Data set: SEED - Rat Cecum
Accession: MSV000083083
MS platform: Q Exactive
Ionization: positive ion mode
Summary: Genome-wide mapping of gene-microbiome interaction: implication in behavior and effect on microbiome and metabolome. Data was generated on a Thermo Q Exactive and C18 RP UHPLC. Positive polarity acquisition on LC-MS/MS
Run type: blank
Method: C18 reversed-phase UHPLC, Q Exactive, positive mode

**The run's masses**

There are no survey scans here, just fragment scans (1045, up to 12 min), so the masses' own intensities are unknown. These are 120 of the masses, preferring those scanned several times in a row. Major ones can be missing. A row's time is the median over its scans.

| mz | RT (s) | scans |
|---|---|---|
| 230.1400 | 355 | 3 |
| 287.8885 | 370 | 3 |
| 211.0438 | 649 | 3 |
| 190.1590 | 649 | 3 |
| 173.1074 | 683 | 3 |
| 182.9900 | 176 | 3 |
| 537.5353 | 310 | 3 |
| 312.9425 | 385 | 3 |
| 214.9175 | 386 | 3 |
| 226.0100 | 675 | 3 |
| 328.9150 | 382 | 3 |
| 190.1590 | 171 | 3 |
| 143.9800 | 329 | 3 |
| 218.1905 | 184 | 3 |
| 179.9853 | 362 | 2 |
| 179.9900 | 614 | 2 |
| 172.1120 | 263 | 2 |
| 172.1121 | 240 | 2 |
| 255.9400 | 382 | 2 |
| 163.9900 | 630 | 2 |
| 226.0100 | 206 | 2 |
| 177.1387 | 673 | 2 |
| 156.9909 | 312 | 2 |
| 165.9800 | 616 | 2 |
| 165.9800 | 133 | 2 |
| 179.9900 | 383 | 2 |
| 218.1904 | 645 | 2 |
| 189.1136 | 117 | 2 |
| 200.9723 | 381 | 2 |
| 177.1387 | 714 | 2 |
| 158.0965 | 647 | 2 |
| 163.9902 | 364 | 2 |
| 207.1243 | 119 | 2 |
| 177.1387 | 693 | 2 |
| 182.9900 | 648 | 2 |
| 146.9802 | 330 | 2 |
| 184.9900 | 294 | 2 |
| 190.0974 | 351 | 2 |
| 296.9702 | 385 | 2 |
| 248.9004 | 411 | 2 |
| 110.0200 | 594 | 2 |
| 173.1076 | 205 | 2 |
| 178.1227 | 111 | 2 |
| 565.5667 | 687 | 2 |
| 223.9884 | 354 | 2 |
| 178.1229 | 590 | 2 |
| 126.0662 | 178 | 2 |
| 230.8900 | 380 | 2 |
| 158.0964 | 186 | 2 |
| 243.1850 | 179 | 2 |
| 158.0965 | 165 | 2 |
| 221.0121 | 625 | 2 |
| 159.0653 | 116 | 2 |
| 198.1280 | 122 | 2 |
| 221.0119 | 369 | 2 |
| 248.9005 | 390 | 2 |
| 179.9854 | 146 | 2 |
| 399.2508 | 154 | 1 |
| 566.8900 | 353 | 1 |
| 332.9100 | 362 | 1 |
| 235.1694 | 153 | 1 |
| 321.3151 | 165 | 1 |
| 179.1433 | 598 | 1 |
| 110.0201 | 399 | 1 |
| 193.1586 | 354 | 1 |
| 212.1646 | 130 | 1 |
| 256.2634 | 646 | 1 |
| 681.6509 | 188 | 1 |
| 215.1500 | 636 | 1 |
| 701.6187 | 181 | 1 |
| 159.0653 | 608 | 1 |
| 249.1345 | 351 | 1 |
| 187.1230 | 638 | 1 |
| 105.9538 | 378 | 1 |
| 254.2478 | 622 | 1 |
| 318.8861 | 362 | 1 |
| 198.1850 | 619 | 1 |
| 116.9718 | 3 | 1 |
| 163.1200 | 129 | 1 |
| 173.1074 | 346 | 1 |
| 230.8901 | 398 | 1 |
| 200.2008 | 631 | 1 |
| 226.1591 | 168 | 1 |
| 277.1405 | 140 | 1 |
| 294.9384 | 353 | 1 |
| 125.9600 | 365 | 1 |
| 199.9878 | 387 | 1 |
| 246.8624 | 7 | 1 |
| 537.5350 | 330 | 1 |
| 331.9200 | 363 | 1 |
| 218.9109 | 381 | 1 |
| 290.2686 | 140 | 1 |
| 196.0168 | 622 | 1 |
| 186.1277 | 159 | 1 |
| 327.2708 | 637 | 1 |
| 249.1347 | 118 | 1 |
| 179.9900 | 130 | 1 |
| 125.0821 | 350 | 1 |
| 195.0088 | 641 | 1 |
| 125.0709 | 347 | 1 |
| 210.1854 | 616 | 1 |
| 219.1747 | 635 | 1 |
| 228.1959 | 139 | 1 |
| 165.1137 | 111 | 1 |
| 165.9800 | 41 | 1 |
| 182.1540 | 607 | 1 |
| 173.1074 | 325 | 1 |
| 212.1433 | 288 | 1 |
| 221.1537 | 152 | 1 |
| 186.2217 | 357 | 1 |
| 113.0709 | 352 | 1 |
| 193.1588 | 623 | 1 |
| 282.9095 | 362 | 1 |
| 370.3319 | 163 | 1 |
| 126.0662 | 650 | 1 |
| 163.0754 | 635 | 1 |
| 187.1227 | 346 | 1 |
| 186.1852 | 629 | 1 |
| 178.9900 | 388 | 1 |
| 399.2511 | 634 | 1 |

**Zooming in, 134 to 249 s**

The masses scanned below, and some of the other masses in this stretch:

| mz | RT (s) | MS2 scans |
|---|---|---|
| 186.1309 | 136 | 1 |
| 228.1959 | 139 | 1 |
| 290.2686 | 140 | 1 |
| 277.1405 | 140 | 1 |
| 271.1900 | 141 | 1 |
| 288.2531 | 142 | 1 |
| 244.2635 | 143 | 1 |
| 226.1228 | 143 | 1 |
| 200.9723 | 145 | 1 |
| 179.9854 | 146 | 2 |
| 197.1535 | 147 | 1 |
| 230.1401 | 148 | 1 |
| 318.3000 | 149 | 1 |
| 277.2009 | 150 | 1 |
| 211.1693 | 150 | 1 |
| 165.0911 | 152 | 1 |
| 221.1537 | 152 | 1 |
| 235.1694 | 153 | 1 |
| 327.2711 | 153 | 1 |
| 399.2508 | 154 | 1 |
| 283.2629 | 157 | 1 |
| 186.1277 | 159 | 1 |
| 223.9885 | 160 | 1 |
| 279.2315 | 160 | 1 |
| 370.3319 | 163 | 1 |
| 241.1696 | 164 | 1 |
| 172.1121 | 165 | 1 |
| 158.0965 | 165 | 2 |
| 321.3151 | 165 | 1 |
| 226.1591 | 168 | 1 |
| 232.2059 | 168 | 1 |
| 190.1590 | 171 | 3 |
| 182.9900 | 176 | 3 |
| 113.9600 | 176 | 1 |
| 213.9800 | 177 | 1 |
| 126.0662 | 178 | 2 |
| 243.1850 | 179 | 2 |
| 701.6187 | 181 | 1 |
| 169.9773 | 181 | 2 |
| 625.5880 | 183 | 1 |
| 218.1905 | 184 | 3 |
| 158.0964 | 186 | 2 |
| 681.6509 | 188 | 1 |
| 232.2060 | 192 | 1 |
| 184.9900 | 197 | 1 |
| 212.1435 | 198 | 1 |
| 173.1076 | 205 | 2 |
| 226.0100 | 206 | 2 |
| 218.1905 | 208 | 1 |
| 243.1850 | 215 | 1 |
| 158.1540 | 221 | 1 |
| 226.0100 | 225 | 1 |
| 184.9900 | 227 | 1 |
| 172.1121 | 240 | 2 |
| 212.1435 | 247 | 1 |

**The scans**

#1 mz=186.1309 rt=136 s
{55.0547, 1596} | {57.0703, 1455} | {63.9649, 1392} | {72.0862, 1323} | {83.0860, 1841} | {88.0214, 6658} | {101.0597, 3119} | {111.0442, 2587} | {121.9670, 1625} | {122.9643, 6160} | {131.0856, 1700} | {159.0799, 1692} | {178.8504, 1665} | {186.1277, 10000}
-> Likely formula C10H19NS ([M+H]+, ion C10H20NS+).

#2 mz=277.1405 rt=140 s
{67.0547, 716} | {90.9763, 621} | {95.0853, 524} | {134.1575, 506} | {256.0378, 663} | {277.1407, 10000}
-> Ion formula probably C14H22NaO4+.

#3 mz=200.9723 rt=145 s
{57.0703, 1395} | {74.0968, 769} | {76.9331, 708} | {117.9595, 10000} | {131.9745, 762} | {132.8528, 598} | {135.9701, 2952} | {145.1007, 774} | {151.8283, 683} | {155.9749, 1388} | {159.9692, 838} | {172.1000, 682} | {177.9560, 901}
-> Reads as inorganic or metal-containing ion. Confidence 0.80.

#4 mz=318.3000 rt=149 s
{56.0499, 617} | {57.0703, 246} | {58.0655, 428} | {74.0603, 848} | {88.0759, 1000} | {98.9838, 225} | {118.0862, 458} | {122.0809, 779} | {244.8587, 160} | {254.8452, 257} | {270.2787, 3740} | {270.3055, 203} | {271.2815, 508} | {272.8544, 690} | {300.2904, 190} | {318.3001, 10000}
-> [M+H]+ of C18H39NO3; a weak lead is N,N-bis(2-hydroxyethyl)tetradecan-1-amine oxide, CCCCCCCCCCCCCC[N+]([O-])(CCO)CCO or something close to it. Confidence 0.67.
Peak formulas, by exact mass: 56.0499 = C3H6N+; 57.0703 = C4H9+; 58.0655 = C3H8N+; 74.0603 = C3H8NO+; 88.0759 = C4H10NO+; 118.0862 = C5H12NO2+; 122.0809 = C4H12NO3+ loss of C14H28; 270.2787 = C17H36NO+ loss of CH4O2; 300.2904 = C18H38NO2+ loss of H2O; 318.3001 = precursor

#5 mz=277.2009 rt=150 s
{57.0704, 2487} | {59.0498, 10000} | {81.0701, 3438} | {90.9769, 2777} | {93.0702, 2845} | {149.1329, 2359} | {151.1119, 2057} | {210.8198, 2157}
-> Likely formula C14H28O5 ([M+H]+, ion C14H29O5+). This scan alone may not settle the call. Confidence 0.81.
Peak formulas, by exact mass: 57.0704 = C4H9+; 59.0498 = C3H7O+; 81.0701 = C6H9+; 93.0702 = C7H9+; 149.1329 = C11H17+; 151.1119 = C10H15O+

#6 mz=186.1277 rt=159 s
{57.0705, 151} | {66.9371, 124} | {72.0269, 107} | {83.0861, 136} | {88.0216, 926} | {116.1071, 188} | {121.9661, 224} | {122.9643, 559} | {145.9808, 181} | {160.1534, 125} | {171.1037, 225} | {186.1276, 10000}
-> Reads as inorganic or metal-containing ion. This scan alone may not settle the call. Confidence 0.78.

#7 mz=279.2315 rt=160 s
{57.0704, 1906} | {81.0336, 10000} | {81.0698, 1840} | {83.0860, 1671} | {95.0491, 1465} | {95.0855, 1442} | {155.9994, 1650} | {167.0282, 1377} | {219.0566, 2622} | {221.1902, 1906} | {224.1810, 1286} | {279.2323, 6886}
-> Likely formula C18H30O2 ([M+H]+, ion C18H31O2+). Confidence 0.78.
Peak formulas, by exact mass: 57.0704 = C4H9+; 81.0336 = C5H5O+ loss of C13H26O; 81.0698 = C6H9+ loss of C12H22O2; 83.0860 = C6H11+ loss of C12H20O2; 95.0491 = C6H7O+ loss of C12H24O; 95.0855 = C7H11+ loss of C11H20O2; 221.1902 = C15H25O+ loss of C3H6O; 279.2323 = precursor

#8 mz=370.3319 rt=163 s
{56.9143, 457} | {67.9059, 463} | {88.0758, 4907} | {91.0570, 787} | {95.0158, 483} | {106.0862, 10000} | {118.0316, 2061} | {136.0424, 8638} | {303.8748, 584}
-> Probably FA 18:1 amide of diethanolamine, C22H43NO3, as [M+H]+. This scan alone may not settle the call. Confidence 0.78.
Peak formulas, by exact mass: 88.0758 = C4H10NO+; 106.0862 = C4H12NO2+

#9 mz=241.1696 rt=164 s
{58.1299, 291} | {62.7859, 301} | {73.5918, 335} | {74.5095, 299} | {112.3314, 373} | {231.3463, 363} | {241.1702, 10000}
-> Ion formula C16H21N2+; adduct and structure open. This scan alone may not settle the call.

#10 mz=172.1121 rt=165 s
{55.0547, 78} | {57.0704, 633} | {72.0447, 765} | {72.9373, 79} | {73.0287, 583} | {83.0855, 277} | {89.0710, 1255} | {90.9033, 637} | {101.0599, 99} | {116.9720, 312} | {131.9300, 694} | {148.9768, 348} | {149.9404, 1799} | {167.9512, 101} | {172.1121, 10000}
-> Ion formula probably C12H14N+. The call may need more than this one scan.

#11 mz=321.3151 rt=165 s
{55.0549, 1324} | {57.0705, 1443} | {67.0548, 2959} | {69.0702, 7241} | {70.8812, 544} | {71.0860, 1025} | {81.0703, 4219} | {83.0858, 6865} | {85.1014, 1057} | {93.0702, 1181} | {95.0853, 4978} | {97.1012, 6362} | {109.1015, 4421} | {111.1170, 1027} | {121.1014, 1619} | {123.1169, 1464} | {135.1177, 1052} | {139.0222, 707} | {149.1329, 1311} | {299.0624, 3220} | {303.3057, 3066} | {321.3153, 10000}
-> Likely formula C22H42O2 ([M+H-H2O]+, ion C22H41O+). Confidence 0.84.
Peak formulas, by exact mass: 55.0549 = C4H7+; 57.0705 = C4H9+; 67.0548 = C5H7+; 69.0702 = C5H9+; 71.0860 = C5H11+; 81.0703 = C6H9+; 83.0858 = C6H11+; 85.1014 = C6H13+; 93.0702 = C7H9+; 95.0853 = C7H11+; 97.1012 = C7H13+; 109.1015 = C8H13+; 111.1170 = C8H15+; 121.1014 = C9H13+; 123.1169 = C9H15+ loss of C13H26O; 135.1177 = C10H15+ loss of C12H26O; 149.1329 = C11H17+ loss of C11H24O; 303.3057 = C22H39+ loss of H2O; 321.3153 = precursor

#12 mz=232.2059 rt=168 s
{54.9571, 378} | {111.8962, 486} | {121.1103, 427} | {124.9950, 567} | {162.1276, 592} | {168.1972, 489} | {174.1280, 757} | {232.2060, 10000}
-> Likely formula C16H25N ([M+H]+, ion C16H26N+).

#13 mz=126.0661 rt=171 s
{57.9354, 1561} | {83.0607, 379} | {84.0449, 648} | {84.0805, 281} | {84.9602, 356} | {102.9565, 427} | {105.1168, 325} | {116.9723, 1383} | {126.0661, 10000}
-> Ion formula C5H8N3O+; adduct and structure open. This scan alone may not settle the call.

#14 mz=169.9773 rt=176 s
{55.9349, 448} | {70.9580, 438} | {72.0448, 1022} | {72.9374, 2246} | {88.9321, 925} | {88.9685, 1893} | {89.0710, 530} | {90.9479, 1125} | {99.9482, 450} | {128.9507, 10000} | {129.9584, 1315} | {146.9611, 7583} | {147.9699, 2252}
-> Reads as inorganic or metal-containing ion. Confidence 0.80.

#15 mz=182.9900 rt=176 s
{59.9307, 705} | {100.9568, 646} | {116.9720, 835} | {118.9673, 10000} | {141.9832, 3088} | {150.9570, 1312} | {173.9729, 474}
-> Reads as inorganic or metal-containing ion. Confidence 0.80.

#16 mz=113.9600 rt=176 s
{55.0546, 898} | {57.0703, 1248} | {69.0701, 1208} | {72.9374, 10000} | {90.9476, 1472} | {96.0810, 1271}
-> Reads as inorganic or metal-containing ion. Confidence 0.80.

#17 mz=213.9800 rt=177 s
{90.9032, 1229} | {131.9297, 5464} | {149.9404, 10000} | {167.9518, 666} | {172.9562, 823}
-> Reads as inorganic or metal-containing ion. Confidence 0.80.

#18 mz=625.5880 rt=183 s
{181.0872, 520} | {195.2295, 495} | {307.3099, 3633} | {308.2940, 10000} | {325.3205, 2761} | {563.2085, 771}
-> [M+H]+ of C38H76N2O4; a weak lead is CCCCCCC(O)CCCCCCCCCCC(=O)NCCNC(=O)CCCCCCCCCCC(O)CCCCCC or something close to it. Confidence 0.54. Class: Fatty Acyls.
Peak formulas, by exact mass: 307.3099 = C20H39N2+; 308.2940 = C20H38NO+; 325.3205 = C20H41N2O+

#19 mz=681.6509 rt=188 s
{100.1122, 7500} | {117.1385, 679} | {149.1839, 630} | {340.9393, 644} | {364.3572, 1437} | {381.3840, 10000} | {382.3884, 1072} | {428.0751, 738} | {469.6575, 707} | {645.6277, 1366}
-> [M+H]+ of C42H84N2O4; a weak lead is CCCCCCC(O)CCCCCCCCCCC(=O)NCCCCCCNC(=O)CCCCCCCCCCC(O)CCCCCC or something close to it. Confidence 0.57. Class: Fatty Acyls.
Peak formulas, by exact mass: 100.1122 = C6H14N+; 117.1385 = C6H17N2+; 364.3572 = C24H46NO+; 381.3840 = C24H49N2O+; 645.6277 = C42H81N2O2+ loss of 2 H2O

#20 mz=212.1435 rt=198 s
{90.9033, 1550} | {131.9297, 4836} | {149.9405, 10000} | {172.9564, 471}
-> Reads as inorganic or metal-containing ion. Confidence 0.80.

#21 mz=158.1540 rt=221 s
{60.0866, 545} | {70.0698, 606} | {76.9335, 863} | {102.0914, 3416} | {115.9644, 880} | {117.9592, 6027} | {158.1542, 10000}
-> Likely formula C9H19NO ([M+H]+, ion C9H20NO+).

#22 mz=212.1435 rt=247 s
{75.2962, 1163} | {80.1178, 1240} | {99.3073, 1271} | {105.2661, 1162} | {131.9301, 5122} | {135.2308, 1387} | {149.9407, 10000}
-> Reads as inorganic or metal-containing ion. Confidence 0.80.

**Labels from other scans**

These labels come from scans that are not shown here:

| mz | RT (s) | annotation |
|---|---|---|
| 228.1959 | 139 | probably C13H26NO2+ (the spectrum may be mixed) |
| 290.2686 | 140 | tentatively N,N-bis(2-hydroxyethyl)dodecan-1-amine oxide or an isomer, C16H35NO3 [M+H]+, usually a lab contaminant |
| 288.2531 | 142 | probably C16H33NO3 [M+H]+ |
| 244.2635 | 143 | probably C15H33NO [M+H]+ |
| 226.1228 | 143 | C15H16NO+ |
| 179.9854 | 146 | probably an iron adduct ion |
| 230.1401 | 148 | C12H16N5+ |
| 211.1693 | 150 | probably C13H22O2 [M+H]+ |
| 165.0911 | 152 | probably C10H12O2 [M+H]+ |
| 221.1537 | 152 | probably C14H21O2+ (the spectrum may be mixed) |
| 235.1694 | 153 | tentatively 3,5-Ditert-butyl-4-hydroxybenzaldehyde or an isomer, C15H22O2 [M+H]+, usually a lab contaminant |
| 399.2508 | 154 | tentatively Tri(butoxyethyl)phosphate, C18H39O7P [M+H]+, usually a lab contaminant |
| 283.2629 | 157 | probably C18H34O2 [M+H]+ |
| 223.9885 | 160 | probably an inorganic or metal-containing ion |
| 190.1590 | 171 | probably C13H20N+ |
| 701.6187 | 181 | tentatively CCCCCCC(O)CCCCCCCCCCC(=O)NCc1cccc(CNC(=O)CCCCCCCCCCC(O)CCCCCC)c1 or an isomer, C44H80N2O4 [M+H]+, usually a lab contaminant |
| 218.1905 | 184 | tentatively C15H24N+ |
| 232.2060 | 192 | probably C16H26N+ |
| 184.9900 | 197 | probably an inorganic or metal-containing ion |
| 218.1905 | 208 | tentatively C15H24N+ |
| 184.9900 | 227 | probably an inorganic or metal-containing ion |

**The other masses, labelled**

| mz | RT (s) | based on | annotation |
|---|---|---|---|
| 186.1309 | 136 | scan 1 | probably C10H19NS [M+H]+ |
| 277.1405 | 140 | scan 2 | tentatively C14H22NaO4+ |
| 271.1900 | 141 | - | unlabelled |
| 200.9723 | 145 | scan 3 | probably an inorganic or metal-containing ion |
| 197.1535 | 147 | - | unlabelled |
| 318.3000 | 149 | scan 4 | tentatively N,N-bis(2-hydroxyethyl)tetradecan-1-amine oxide or an isomer, C18H39NO3 [M+H]+, usually a lab contaminant |
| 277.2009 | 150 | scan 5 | probably C14H28O5 [M+H]+ |
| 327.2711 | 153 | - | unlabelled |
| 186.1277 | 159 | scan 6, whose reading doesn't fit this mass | unlabelled |
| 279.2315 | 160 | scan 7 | probably C18H30O2 [M+H]+ |
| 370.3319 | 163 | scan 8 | likely FA 18:1 amide of diethanolamine, C22H43NO3 [M+H]+, usually a lab contaminant |
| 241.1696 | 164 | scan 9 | probably C16H21N2+ |
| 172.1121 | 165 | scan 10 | tentatively C12H14N+ |
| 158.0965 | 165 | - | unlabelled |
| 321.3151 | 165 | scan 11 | probably C22H42O2 [M+H-H2O]+ |
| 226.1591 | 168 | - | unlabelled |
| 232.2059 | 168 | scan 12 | probably C16H25N [M+H]+ |
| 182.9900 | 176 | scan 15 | probably an inorganic or metal-containing ion |
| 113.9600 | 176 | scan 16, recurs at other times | probably an inorganic or metal-containing ion (perhaps background, or a peak's tail) |
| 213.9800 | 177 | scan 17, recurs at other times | probably an inorganic or metal-containing ion (perhaps background, or a peak's tail) |
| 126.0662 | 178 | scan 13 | probably C5H8N3O+ |
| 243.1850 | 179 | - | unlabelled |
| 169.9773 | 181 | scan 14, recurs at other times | probably an inorganic or metal-containing ion (perhaps background, or a peak's tail) |
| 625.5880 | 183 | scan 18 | tentatively CCCCCCC(O)CCCCCCCCCCC(=O)NCCNC(=O)CCCCCCCCCCC(O)CCCCCC or an isomer, C38H76N2O4 [M+H]+, usually a lab contaminant |
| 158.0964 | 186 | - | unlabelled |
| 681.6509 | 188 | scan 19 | tentatively CCCCCCC(O)CCCCCCCCCCC(=O)NCCCCCCNC(=O)CCCCCCCCCCC(O)CCCCCC or an isomer, C42H84N2O4 [M+H]+, usually a lab contaminant |
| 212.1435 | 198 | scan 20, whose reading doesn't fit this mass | unlabelled |
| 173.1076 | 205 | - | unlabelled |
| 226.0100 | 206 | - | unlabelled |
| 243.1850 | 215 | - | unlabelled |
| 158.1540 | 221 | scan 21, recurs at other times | probably C9H19NO [M+H]+ (perhaps background, or a peak's tail) |
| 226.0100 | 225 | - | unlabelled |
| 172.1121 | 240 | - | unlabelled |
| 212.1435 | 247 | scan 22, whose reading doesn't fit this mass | unlabelled |